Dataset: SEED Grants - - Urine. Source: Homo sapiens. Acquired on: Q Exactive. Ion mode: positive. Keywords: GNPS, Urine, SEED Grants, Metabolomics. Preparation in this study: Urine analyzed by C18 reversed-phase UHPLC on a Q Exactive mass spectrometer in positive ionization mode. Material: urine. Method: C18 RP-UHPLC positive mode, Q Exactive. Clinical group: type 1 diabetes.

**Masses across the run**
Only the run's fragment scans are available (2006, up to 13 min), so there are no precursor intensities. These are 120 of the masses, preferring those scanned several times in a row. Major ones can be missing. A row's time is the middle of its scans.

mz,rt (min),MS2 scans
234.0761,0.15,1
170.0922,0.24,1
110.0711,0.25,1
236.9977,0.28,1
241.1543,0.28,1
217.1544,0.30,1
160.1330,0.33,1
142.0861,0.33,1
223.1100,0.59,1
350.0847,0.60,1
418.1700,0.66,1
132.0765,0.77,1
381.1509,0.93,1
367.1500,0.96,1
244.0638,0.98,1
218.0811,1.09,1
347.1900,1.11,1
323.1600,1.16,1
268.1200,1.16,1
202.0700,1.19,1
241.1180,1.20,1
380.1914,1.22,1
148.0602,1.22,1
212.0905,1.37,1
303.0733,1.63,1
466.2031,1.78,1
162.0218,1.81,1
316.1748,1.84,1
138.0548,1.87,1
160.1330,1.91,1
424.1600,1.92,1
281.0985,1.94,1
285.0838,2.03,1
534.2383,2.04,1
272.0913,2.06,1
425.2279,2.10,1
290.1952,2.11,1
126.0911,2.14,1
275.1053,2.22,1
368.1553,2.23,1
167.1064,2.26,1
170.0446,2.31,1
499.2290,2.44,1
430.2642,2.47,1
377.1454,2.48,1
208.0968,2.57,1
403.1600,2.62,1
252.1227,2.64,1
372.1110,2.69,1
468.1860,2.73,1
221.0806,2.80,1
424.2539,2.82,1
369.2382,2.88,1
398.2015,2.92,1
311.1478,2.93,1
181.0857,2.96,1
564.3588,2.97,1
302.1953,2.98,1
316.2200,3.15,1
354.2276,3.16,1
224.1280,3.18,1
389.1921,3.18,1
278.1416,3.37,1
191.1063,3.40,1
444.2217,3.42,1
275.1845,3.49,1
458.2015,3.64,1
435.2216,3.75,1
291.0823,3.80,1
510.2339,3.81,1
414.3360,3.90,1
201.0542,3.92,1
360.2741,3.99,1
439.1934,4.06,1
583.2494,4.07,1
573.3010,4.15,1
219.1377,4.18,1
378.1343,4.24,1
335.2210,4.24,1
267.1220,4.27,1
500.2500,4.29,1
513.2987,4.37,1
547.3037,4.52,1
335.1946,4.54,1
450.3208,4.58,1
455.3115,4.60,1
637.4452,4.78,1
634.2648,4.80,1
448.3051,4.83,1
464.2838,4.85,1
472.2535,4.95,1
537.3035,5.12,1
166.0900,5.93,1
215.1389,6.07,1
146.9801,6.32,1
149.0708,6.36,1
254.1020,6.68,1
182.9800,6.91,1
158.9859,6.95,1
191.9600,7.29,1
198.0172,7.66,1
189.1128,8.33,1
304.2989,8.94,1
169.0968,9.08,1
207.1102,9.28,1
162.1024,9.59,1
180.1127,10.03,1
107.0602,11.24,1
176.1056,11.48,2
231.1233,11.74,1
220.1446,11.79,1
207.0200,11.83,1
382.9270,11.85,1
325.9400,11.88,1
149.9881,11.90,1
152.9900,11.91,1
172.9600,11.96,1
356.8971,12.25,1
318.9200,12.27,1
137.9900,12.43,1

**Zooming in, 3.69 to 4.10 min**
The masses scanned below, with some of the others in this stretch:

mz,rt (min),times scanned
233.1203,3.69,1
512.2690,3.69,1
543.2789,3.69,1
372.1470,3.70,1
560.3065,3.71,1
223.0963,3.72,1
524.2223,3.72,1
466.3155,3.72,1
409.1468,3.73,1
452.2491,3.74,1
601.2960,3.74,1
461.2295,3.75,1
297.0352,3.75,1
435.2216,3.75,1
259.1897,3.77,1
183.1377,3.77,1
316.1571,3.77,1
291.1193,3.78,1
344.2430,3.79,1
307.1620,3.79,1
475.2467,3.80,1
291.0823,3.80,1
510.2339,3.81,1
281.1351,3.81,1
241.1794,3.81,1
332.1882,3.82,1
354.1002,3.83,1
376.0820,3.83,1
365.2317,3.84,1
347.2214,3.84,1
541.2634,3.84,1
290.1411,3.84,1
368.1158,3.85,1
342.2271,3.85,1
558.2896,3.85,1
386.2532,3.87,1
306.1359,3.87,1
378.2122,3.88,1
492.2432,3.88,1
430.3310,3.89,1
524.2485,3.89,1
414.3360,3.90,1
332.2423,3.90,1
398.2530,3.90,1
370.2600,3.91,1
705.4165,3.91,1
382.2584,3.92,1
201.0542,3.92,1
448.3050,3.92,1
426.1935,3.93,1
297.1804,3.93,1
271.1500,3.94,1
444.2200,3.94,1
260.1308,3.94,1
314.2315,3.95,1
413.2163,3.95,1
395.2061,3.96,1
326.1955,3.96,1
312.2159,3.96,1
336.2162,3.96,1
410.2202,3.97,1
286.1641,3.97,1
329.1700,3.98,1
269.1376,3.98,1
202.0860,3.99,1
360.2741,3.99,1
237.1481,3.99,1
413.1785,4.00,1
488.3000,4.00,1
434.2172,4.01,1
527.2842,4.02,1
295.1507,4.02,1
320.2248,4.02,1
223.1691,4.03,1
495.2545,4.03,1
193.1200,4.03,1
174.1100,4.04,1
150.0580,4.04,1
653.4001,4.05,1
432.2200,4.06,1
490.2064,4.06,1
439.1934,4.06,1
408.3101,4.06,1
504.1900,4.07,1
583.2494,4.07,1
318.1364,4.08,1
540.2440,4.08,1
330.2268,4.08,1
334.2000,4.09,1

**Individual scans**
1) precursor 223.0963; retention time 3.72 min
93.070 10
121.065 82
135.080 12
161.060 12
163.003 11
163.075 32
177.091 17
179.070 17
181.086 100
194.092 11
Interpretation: Composition C12H15O4+; not identified further.
Annotated peaks:
93.070 = C7H9+ loss of C5H6O4
121.065 = C8H9O+ loss of C4H6O3
135.080 = C9H11O+ loss of C3H4O3
161.060 = C10H9O2+ loss of C2H6O2
163.075 = C10H11O2+ loss of C2H4O2
177.091 = C11H13O2+ loss of CH2O2
179.070 = C10H11O3+ loss of C2H4O
181.086 = C10H13O3+ loss of C2H2O

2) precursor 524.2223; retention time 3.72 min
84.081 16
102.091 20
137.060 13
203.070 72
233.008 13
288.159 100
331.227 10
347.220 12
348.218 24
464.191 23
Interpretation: Formula candidates: C24H34N3O10+, score 0.11. Small ions: 137.060 C8H9O2+, 102.091 C5H12NO+, 84.081 C5H10N+. Possible markers: 84.081 (lysine or pipecolate immonium).

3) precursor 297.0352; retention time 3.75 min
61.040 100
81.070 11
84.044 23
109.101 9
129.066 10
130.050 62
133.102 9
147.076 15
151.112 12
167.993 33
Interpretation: Formula candidates: C12H13N2O3S2+, score 0.22. Mass differences fit C5H7NO3 to 167.993. Small ions: 84.044 C4H6NO+, 81.070 C6H9+. Possible markers: 84.044 (glutamate or glutamine fragment).

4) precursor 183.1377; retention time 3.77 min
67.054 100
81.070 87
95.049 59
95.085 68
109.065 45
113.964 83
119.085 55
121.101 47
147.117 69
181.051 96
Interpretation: Composition C11H19O2+; not identified further.
Annotated peaks:
67.054 = C5H7+ loss of C6H12O2
81.070 = C6H9+ loss of C5H10O2
95.049 = C6H7O+ loss of C5H12O
95.085 = C7H11+ loss of C4H8O2
109.065 = C7H9O+ loss of C4H10O
119.085 = C9H11+
121.101 = C9H13+ loss of C2H6O2
147.117 = C11H15+ loss of 2 H2O

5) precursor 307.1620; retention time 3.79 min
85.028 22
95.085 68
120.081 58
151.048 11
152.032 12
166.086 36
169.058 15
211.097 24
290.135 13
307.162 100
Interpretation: C14H24N2NaO4+; most likely C14H24N2O4 as [M+Na]+. No structure assigned. Class: Carboxylic acids and derivatives.
Annotated peaks:
85.028 = C4H5O2+
95.085 = C7H11+
120.081 = C8H10N+ loss of C6H14NNaO4
151.048 = C5H8N2NaO2+ loss of C9H16O2
152.032 = C5H7NNaO3+ loss of C9H17NO
166.086 = C9H12NO2+ loss of C5H12NNaO2
169.058 = C5H10N2NaO3+ loss of C9H14O
211.097 = C11H15O4+ loss of C3H9N2Na
290.135 = C14H21NNaO4+ loss of NH3
307.162 = C14H24N2NaO4+ precursor

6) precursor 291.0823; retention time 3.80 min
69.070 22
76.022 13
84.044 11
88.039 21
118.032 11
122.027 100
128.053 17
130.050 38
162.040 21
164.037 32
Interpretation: Formula candidates: C11H19N2O3S2+, score 0.31. Mass differences fit C5H7NO3 to 162.040. Small ions: 130.050 C5H8NO3+, 88.039 C3H6NO2+, 84.044 C4H6NO+, 69.070 C5H9+.

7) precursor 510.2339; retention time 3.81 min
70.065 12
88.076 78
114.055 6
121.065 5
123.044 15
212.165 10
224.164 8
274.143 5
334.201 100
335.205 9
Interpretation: C25H36NO10+; most likely C25H35NO10 as [M+H]+. No structure assigned.
Annotated peaks:
70.065 = C4H8N+
88.076 = C4H10NO+
114.055 = C5H8NO2+
121.065 = C8H9O+
123.044 = C7H7O2+
212.165 = C12H22NO2+
224.164 = C13H22NO2+
274.143 = C16H20NO3+
334.201 = C19H28NO4+ loss of C6H8O6

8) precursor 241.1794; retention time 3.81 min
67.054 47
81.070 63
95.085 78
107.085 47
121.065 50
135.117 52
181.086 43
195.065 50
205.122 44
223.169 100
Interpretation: Composition C14H25O3+; not identified further.
Annotated peaks:
67.054 = C5H7+ loss of C9H18O3
81.070 = C6H9+ loss of C8H16O3
95.085 = C7H11+ loss of C7H14O3
107.085 = C8H11+ loss of C6H14O3
121.065 = C8H9O+
135.117 = C10H15+ loss of C4H10O3
223.169 = C14H23O2+ loss of H2O

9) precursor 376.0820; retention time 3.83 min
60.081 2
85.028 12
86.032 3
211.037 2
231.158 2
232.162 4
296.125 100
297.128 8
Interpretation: C16H19NNaO6S+; most likely C16H19NO6S as [M+Na]+. No structure assigned. Another ion of the same compound would help confirm this.
Annotated peaks:
85.028 = C4H5O2+
296.125 = C16H19NNaO3+ loss of SO3

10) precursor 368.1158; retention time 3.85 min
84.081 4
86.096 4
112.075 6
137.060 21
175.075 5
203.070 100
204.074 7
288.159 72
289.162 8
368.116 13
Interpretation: C17H22NO6S+; most likely C17H21NO6S as [M+H]+. No structure assigned.
Ranked candidates for C17H21NO6S [M+H]+:
COc1cc(C=CC=CC(=O)N2CCCCC2)ccc1OS(=O)(=O)O (in silico) 0.21
none of these 0.79
Annotated peaks:
112.075 = C6H10NO+
137.060 = C8H9O2+
175.075 = C11H11O2+ loss of C6H11NO4S
203.070 = C12H11O3+ loss of C5H11NO3S
288.159 = C17H22NO3+ loss of SO3
368.116 = C17H22NO6S+ precursor

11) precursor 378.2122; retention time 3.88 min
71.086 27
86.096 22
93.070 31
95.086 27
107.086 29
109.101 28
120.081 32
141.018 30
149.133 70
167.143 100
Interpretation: Tentative composition C17H32NO8+.
Annotated peaks:
71.086 = C5H11+
93.070 = C7H9+
95.086 = C7H11+
107.086 = C8H11+
109.101 = C8H13+
141.018 = C6H5O4+
149.133 = C11H17+
167.143 = C11H19O+

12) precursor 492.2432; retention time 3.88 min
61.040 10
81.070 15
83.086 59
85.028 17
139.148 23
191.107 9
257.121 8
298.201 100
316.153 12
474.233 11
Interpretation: Tentative composition C22H38NO11+.
Annotated peaks:
81.070 = C6H9+
83.086 = C6H11+
85.028 = C4H5O2+
139.148 = C10H19+
191.107 = C12H15O2+
298.201 = C16H28NO4+ loss of C6H10O7
474.233 = C22H36NO10+ loss of H2O

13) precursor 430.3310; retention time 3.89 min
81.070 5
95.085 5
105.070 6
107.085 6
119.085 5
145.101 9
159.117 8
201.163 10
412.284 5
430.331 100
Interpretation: Composition C27H44NO3+; not identified further.
Annotated peaks:
81.070 = C6H9+
95.085 = C7H11+
105.070 = C8H9+
107.085 = C8H11+
119.085 = C9H11+
145.101 = C11H13+
159.117 = C12H15+
201.163 = C15H21+
430.331 = C27H44NO3+ precursor

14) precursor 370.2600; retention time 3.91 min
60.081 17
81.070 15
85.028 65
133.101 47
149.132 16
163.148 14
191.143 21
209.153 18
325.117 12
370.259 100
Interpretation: Tentatively the lipid CAR 13:2;O (C20H35NO5, [M+H]+).
Annotated peaks:
60.081 = C3H10N+
81.070 = C6H9+
85.028 = C4H5O2+
133.101 = C10H13+
149.132 = C11H17+
163.148 = C12H19+
191.143 = C13H19O+ loss of C7H17NO4
209.153 = C13H21O2+ loss of C7H15NO3
370.259 = C20H36NO5+ precursor

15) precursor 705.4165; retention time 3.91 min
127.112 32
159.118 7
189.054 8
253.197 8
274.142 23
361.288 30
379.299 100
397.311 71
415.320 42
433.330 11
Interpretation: Small ions: 127.112 C8H15O+.

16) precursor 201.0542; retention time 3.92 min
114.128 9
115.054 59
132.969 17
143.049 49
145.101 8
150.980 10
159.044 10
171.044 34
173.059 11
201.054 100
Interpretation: Composition C12H9O3+; not identified further.
Annotated peaks:
115.054 = C9H7+ loss of C3H2O3
143.049 = C10H7O+ loss of C2H2O2
159.044 = C10H7O2+ loss of C2H2O
171.044 = C11H7O2+ loss of CH2O
173.059 = C11H9O2+ loss of CO
201.054 = C12H9O3+ precursor

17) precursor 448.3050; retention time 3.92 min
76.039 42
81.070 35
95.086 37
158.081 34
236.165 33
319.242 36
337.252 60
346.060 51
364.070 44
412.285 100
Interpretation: [M+H-H2O]+ of C26H43NO6: glycocholic acid, CC(CCC(=O)NCC(=O)O)C1CCC2C3C(O)CC4CC(O)CCC4(C)C3CC(O)C12C, or an isomer much like it. Class: Steroids and steroid derivatives.
Ranked candidates for C26H43NO6 [M+H-H2O]+:
glycocholic acid, CC(CCC(=O)NCC(=O)O)C1CCC2C3C(O)CC4CC(O)CCC4(C)C3CC(O)C12C 0.46
CC(CCC(=O)NCC(=O)O)C1CCC2C3(O)CCC4CC(O)CCC4(C)C3CC(O)C12C 0.09
glycohyocholic acid, CC(CCC(=O)NCC(=O)O)C1CCC2C3C(O)C(O)C4CC(O)CCC4(C)C3CCC12C 0.04
none of these 0.41
Annotated peaks:
76.039 = C2H6NO2+
81.070 = C6H9+
95.086 = C7H11+
158.081 = C7H12NO3+
236.165 = C14H22NO2+
319.242 = C24H31+
337.252 = C24H33O+
412.285 = C26H38NO3+ loss of 2 H2O

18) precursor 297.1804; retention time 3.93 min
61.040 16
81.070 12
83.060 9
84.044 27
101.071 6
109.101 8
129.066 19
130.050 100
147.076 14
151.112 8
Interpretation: C15H25N2O4+; most likely C15H24N2O4 as [M+H]+. No structure assigned. Class: Carboxylic acids and derivatives.
Annotated peaks:
81.070 = C6H9+
83.060 = C4H7N2+
84.044 = C4H6NO+
101.071 = C4H9N2O+ loss of C11H16O3
109.101 = C8H13+ loss of C7H12N2O4
129.066 = C5H9N2O2+ loss of C10H16O2
130.050 = C5H8NO3+ loss of C10H17NO
147.076 = C5H11N2O3+ loss of C10H14O
151.112 = C10H15O+ loss of C5H10N2O3

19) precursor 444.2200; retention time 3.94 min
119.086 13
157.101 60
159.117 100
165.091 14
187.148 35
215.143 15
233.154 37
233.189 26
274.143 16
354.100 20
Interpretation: C21H34NO9+; most likely C21H30O9 as [M+NH4]+. No structure assigned.
Annotated peaks:
119.086 = C9H11+
157.101 = C12H13+
159.117 = C12H15+
165.091 = C10H13O2+
187.148 = C14H19+
215.143 = C15H19O+
233.154 = C15H21O2+
233.189 = C16H25O+

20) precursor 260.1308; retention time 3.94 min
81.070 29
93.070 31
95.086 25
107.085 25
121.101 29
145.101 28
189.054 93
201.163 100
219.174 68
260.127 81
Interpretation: Small ions: 121.101 C9H13+, 107.085 C8H11+, 95.086 C7H11+, 93.070 C7H9+, 81.070 C6H9+.

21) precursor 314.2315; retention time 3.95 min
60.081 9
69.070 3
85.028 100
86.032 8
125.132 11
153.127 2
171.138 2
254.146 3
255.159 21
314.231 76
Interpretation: [M+H]+ of CAR 10:1, C17H31NO4 (rule-based lipid annotation).
Annotated peaks:
60.081 = C3H10N+
85.028 = C4H5O2+
125.132 = C9H17+ loss of C8H15NO4
255.159 = C14H23O4+ loss of C3H9N
314.231 = C17H32NO4+ precursor

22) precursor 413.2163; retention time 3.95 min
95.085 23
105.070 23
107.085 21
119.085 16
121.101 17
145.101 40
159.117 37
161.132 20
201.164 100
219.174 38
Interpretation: C21H33O8+; most likely C21H32O8 as [M+H]+. No structure assigned.
Annotated peaks:
95.085 = C7H11+
105.070 = C8H9+
107.085 = C8H11+
119.085 = C9H11+
121.101 = C9H13+
145.101 = C11H13+
159.117 = C12H15+
161.132 = C12H17+
201.164 = C15H21+
219.174 = C15H23O+ loss of C6H10O7

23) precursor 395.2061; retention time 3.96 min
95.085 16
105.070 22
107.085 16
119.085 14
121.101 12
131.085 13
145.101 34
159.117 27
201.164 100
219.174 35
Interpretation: Comes out with scan 22, and together they fit one molecule, C21H32O8, as [M+H]+ there and [M+H-H2O]+ here. The ion is then C21H31O7+.
Annotated peaks:
95.085 = C7H11+
105.070 = C8H9+
107.085 = C8H11+
119.085 = C9H11+
121.101 = C9H13+
131.085 = C10H11+
145.101 = C11H13+
159.117 = C12H15+
201.164 = C15H21+ loss of C6H10O7
219.174 = C15H23O+ loss of C6H8O6

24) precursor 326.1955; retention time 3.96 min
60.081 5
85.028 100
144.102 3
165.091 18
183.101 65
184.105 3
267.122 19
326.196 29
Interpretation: Fragments are those of a acylcarnitine. Mass fits CAR 10:3;O, C17H27NO5, as [M+H]+.
Annotated peaks:
60.081 = C3H10N+
85.028 = C4H5O2+
165.091 = C10H13O2+ loss of C7H15NO3
183.101 = C10H15O3+ loss of C7H13NO2
267.122 = C14H19O5+ loss of C3H9N
326.196 = C17H28NO5+ precursor

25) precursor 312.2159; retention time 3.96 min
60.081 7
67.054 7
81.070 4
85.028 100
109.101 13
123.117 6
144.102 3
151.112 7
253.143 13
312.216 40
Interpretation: [M+H]+ of CAR 10:2, C17H29NO4 (rule-based lipid annotation).
Annotated peaks:
60.081 = C3H10N+
67.054 = C5H7+
85.028 = C4H5O2+
109.101 = C8H13+
123.117 = C9H15+ loss of C8H15NO4
151.112 = C10H15O+ loss of C7H15NO3
253.143 = C14H21O4+ loss of C3H9N
312.216 = C17H30NO4+ precursor

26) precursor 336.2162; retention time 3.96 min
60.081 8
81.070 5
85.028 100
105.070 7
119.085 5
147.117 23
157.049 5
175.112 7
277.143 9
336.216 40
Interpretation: Composition C19H30NO4+; not identified further.
Annotated peaks:
60.081 = C3H10N+
81.070 = C6H9+
85.028 = C4H5O2+
105.070 = C8H9+
119.085 = C9H11+
147.117 = C11H15+ loss of C8H15NO4
157.049 = C7H9O4+ loss of C12H21N
175.112 = C12H15O+ loss of C7H15NO3
277.143 = C16H21O4+ loss of C3H9N
336.216 = C19H30NO4+ precursor

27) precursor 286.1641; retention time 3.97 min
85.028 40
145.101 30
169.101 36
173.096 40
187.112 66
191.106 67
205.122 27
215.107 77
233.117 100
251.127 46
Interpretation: Composition C14H24NO5+; not identified further.
Annotated peaks:
85.028 = C4H5O2+
145.101 = C11H13+
169.101 = C13H13+
173.096 = C12H13O+
187.112 = C13H15O+
191.106 = C12H15O2+
205.122 = C13H17O2+
215.107 = C14H15O2+
233.117 = C14H17O3+ loss of 2 H2O + NH3
251.127 = C14H19O4+ loss of H2O + NH3

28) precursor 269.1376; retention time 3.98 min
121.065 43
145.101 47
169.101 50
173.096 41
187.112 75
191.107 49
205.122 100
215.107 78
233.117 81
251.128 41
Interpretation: C14H21O5+; most likely C14H20O5 as [M+H]+. No structure assigned.
Annotated peaks:
121.065 = C8H9O+ loss of C6H12O4
145.101 = C11H13+ loss of C3H8O5
169.101 = C13H13+
173.096 = C12H13O+
187.112 = C13H15O+
191.107 = C12H15O2+ loss of C2H6O3
205.122 = C13H17O2+ loss of CH2O2 + H2O
215.107 = C14H15O2+ loss of 3 H2O
233.117 = C14H17O3+ loss of 2 H2O
251.128 = C14H19O4+ loss of H2O

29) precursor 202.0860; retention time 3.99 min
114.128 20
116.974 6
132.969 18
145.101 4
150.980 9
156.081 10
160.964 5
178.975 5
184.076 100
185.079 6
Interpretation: Formula candidates: C12H12NO2+, score 0.92. The first would be C12H11NO2 as [M+H]+. If C12H12NO2+: peaks explained: 184.076 C12H10NO+, 156.081 C11H10N+. Mass differences fit H2O to 184.076.

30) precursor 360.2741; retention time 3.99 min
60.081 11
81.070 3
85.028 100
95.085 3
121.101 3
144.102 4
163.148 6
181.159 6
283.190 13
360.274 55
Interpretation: CAR 12:0;O, C19H37NO5, [M+H]+; acylcarnitine by its class-specific fragments.
Annotated peaks:
60.081 = C3H10N+
85.028 = C4H5O2+
163.148 = C12H19+
181.159 = C12H21O+ loss of C7H17NO4
283.190 = C16H27O4+
360.274 = C19H38NO5+ precursor

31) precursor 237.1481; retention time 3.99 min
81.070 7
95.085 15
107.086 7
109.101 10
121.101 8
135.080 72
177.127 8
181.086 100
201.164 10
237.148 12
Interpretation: Composition C14H21O3+; not identified further.
Annotated peaks:
81.070 = C6H9+ loss of C8H12O3
95.085 = C7H11+ loss of C7H10O3
107.086 = C8H11+ loss of C6H10O3
109.101 = C8H13+ loss of C6H8O3
121.101 = C9H13+ loss of C5H8O3
135.080 = C9H11O+ loss of C5H10O2
177.127 = C12H17O+ loss of C2H4O2
181.086 = C10H13O3+ loss of C4H8
237.148 = C14H21O3+ precursor

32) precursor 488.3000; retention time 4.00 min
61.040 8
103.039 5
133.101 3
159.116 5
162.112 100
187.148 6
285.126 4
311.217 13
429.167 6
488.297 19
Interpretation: Small ions: 162.112 C7H16NO3+, 159.116 C12H15+, 103.039 C4H7O3+.

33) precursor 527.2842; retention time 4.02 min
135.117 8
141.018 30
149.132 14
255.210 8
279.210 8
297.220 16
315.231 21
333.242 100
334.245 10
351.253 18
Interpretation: C27H43O10+; most likely C27H42O10 as [M+H]+. No structure assigned. Class: Steroids and steroid derivatives.
Ranked candidates for C27H42O10 [M+H]+:
CC12CC(=O)C3C(CCC4CC(OC5OC(C(=O)O)C(O)C(O)C5O)CCC43C)C1CCC2C(O)CO 0.08
CC12CCC(O)CC1CCC1C2CCC2(C)C1CCC2(O)C(=O)COC1OC(C(=O)O)C(O)C(O)C1O 0.04
none of these 0.88
Annotated peaks:
135.117 = C10H15+
141.018 = C6H5O4+
149.132 = C11H17+
255.210 = C19H27+
279.210 = C21H27+
297.220 = C21H29O+
315.231 = C21H31O2+
333.242 = C21H33O3+ loss of C6H10O7
351.253 = C21H35O4+ loss of C6H8O6

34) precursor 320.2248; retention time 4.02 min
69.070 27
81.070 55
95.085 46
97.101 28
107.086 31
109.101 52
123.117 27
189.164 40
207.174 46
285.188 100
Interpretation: C16H34NO3S+; most likely C16H30O3S as [M+NH4]+. No structure assigned.
Annotated peaks:
69.070 = C5H9+
81.070 = C6H9+
95.085 = C7H11+
97.101 = C7H13+
107.086 = C8H11+
109.101 = C8H13+
123.117 = C9H15+
189.164 = C14H21+
207.174 = C14H23O+
285.188 = C16H29O2S+ loss of H2O + NH3

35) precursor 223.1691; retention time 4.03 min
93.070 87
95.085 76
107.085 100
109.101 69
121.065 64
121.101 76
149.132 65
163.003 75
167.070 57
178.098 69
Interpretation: Composition C14H23O2+; not identified further.
Annotated peaks:
93.070 = C7H9+ loss of C7H14O2
95.085 = C7H11+ loss of C7H12O2
107.085 = C8H11+ loss of C6H12O2
109.101 = C8H13+ loss of C6H10O2
121.065 = C8H9O+ loss of C6H14O
121.101 = C9H13+ loss of C5H10O2
149.132 = C11H17+ loss of C3H6O2

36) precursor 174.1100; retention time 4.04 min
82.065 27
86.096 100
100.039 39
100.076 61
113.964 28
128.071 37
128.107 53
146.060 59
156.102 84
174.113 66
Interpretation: Small ions: 128.071 C6H10NO2+, 100.076 C5H10NO+, 100.039 C4H6NO2+.

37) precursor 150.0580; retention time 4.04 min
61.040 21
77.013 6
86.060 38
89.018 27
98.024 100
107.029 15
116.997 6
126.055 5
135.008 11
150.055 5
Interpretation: Tentative composition C5H12NO2S+. The call may need more than this one scan. Some main peaks are unassigned, so the spectrum may be mixed.

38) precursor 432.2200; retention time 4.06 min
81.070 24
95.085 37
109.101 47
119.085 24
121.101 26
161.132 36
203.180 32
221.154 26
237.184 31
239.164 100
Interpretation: Composition C20H34NO9+; not identified further.
Annotated peaks:
81.070 = C6H9+
95.085 = C7H11+
109.101 = C8H13+
119.085 = C9H11+
121.101 = C9H13+
161.132 = C12H17+
203.180 = C15H23+
221.154 = C14H21O2+
237.184 = C15H25O2+ loss of C5H9NO7
239.164 = C14H23O3+ loss of C6H11NO6

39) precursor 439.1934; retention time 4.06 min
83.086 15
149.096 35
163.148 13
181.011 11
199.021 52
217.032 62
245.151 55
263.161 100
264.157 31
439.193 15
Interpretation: C20H32NaO9+; most likely C20H32O9 as [M+Na]+. No structure assigned.
Annotated peaks:
83.086 = C6H11+
149.096 = C10H13O+
163.148 = C12H19+
181.011 = C6H6NaO5+
199.021 = C6H8NaO6+
217.032 = C6H10NaO7+
245.151 = C14H22NaO2+ loss of C6H10O7
263.161 = C14H24NaO3+ loss of C6H8O6
439.193 = C20H32NaO9+ precursor

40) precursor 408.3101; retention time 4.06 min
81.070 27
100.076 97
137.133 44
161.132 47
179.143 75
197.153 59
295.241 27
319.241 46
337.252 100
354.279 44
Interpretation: Composition C24H42NO4+; not identified further. Class: Steroids and steroid derivatives.
Annotated peaks:
81.070 = C6H9+
100.076 = C5H10NO+
137.133 = C10H17+
161.132 = C12H17+
179.143 = C12H19O+
197.153 = C12H21O2+
295.241 = C22H31+
319.241 = C24H31+
337.252 = C24H33O+
354.279 = C24H36NO+ loss of 3 H2O

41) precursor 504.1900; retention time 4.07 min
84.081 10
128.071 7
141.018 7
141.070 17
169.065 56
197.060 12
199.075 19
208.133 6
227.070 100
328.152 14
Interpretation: Small ions: 141.070 C11H9+, 141.018 C6H5O4+, 128.071 C6H10NO2+, 84.081 C5H10N+.

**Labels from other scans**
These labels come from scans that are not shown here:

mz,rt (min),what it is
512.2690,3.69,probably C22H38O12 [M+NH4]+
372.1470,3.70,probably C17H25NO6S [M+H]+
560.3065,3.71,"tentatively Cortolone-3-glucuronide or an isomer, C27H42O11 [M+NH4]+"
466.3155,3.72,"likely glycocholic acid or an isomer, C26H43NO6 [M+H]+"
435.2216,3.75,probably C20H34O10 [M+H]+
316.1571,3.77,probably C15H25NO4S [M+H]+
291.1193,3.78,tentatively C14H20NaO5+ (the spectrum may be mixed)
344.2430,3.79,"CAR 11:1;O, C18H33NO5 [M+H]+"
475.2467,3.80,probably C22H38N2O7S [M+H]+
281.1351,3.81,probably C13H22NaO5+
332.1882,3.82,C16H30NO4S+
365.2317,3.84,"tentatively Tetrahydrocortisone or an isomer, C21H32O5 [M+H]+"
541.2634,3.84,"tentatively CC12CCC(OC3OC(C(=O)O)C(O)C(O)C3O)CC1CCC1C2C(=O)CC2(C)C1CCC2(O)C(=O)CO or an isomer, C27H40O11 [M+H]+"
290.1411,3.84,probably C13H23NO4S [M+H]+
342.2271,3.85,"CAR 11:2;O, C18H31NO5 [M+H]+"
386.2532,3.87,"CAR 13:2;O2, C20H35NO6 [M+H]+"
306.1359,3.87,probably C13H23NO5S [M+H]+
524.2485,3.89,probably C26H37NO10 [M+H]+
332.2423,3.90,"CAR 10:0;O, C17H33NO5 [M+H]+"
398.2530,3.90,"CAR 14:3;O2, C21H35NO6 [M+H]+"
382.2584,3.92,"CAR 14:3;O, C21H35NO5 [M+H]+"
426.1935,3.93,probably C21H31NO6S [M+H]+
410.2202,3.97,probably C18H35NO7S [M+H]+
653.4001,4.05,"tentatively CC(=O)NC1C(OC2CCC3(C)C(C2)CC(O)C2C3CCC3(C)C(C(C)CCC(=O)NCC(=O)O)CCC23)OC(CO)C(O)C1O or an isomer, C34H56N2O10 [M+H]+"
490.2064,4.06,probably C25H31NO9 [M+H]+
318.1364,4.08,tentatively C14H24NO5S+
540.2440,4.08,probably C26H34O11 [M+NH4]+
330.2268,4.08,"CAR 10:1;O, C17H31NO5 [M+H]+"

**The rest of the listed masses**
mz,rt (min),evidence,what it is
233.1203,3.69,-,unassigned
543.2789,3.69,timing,probably [M+H]+ of the molecule that gives 560.3065 (tentatively Cortolone-3-glucuronide or an isomer)
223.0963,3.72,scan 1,C12H15O4+
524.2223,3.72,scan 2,unassigned
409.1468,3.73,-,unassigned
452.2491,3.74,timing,probably [M+NH4]+ of the molecule that gives 435.2216 (C20H34O10)
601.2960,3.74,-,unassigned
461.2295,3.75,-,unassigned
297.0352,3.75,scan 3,unassigned
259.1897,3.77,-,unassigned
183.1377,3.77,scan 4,C11H19O2+
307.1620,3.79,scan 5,probably C14H24N2O4 [M+Na]+
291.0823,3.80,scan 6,unassigned
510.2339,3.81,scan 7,probably C25H35NO10 [M+H]+
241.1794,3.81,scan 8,C14H25O3+
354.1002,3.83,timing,probably [M+H]+ of the molecule that gives 376.0820 (C16H19NO6S)
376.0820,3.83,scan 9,probably C16H19NO6S [M+Na]+
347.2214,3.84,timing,probably [M+H-H2O]+ of the molecule that gives 365.2317 (tentatively Tetrahydrocortisone or an isomer)
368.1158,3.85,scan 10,probably C17H21NO6S [M+H]+
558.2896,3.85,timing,probably [M+NH4]+ of the molecule that gives 541.2634 (C27H40O11)
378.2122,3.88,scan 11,tentatively C17H32NO8+
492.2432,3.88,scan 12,tentatively C22H38NO11+
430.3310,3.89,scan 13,C27H44NO3+
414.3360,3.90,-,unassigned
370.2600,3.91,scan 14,"tentatively CAR 13:2;O, C20H35NO5 [M+H]+"
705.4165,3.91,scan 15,unassigned
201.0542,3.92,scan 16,C12H9O3+
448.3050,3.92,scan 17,"glycocholic acid or an isomer, C26H43NO6 [M+H-H2O]+"
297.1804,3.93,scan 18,probably C15H24N2O4 [M+H]+
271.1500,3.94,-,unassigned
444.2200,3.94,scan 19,probably C21H30O9 [M+NH4]+
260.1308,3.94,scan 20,unassigned
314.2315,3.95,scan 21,"CAR 10:1, C17H31NO4 [M+H]+"
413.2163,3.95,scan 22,probably C21H32O8 [M+H]+
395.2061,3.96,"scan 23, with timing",probably [M+H-H2O]+ of the molecule that gives 413.2163 (C21H32O8)
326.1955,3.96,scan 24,"CAR 10:3;O, C17H27NO5 [M+H]+"
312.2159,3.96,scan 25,"CAR 10:2, C17H29NO4 [M+H]+"
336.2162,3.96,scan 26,C19H30NO4+
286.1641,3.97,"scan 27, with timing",probably [M+NH4]+ of the molecule that gives 269.1376 (C14H20O5)
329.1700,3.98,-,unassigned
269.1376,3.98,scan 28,probably C14H20O5 [M+H]+
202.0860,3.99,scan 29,unassigned
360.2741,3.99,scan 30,"CAR 12:0;O, C19H37NO5 [M+H]+"
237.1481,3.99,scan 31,C14H21O3+
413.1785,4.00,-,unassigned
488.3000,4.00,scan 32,unassigned
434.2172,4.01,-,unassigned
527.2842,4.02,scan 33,probably C27H42O10 [M+H]+
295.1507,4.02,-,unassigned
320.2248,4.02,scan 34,probably C16H30O3S [M+NH4]+
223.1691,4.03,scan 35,C14H23O2+
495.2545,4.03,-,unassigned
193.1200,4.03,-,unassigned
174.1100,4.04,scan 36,unassigned
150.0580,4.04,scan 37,tentatively C5H12NO2S+ (the spectrum may be mixed)
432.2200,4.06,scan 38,C20H34NO9+
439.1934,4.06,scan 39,probably C20H32O9 [M+Na]+
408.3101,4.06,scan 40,C24H42NO4+
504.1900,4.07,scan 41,unassigned
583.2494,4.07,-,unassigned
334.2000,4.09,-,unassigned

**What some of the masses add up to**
- At 3.71 min, 2 masses probably come from one molecule, tentatively Cortolone-3-glucuronide or an isomer (C27H42O11): 560.3065 [M+NH4]+ and 543.2789 [M+H]+.
- At 3.75 min, 2 masses probably come from one molecule, C20H34O10: 435.2216 [M+H]+ and 452.2491 [M+NH4]+.
- At 3.83 min, 2 masses probably come from one molecule, C16H19NO6S: 376.0820 [M+Na]+ and 354.1002 [M+H]+.
- At 3.84 min, 2 masses probably come from one molecule, tentatively Tetrahydrocortisone or an isomer (C21H32O5): 365.2317 [M+H]+ and 347.2214 [M+H-H2O]+.
- At 3.84 min, 2 masses probably come from one molecule, tentatively CC12CCC(OC3OC(C(=O)O)C(O)C(O)C3O)CC1CCC1C2C(=O)CC2(C)C1CCC2(O)C(=O)CO or an isomer (C27H40O11): 541.2634 [M+H]+ and 558.2896 [M+NH4]+.
- At 3.95 min, 2 masses probably come from one molecule, C21H32O8: 413.2163 [M+H]+ and 395.2061 [M+H-H2O]+.
- At 3.98 min, 2 masses probably come from one molecule, C14H20O5: 269.1376 [M+H]+ and 286.1641 [M+NH4]+.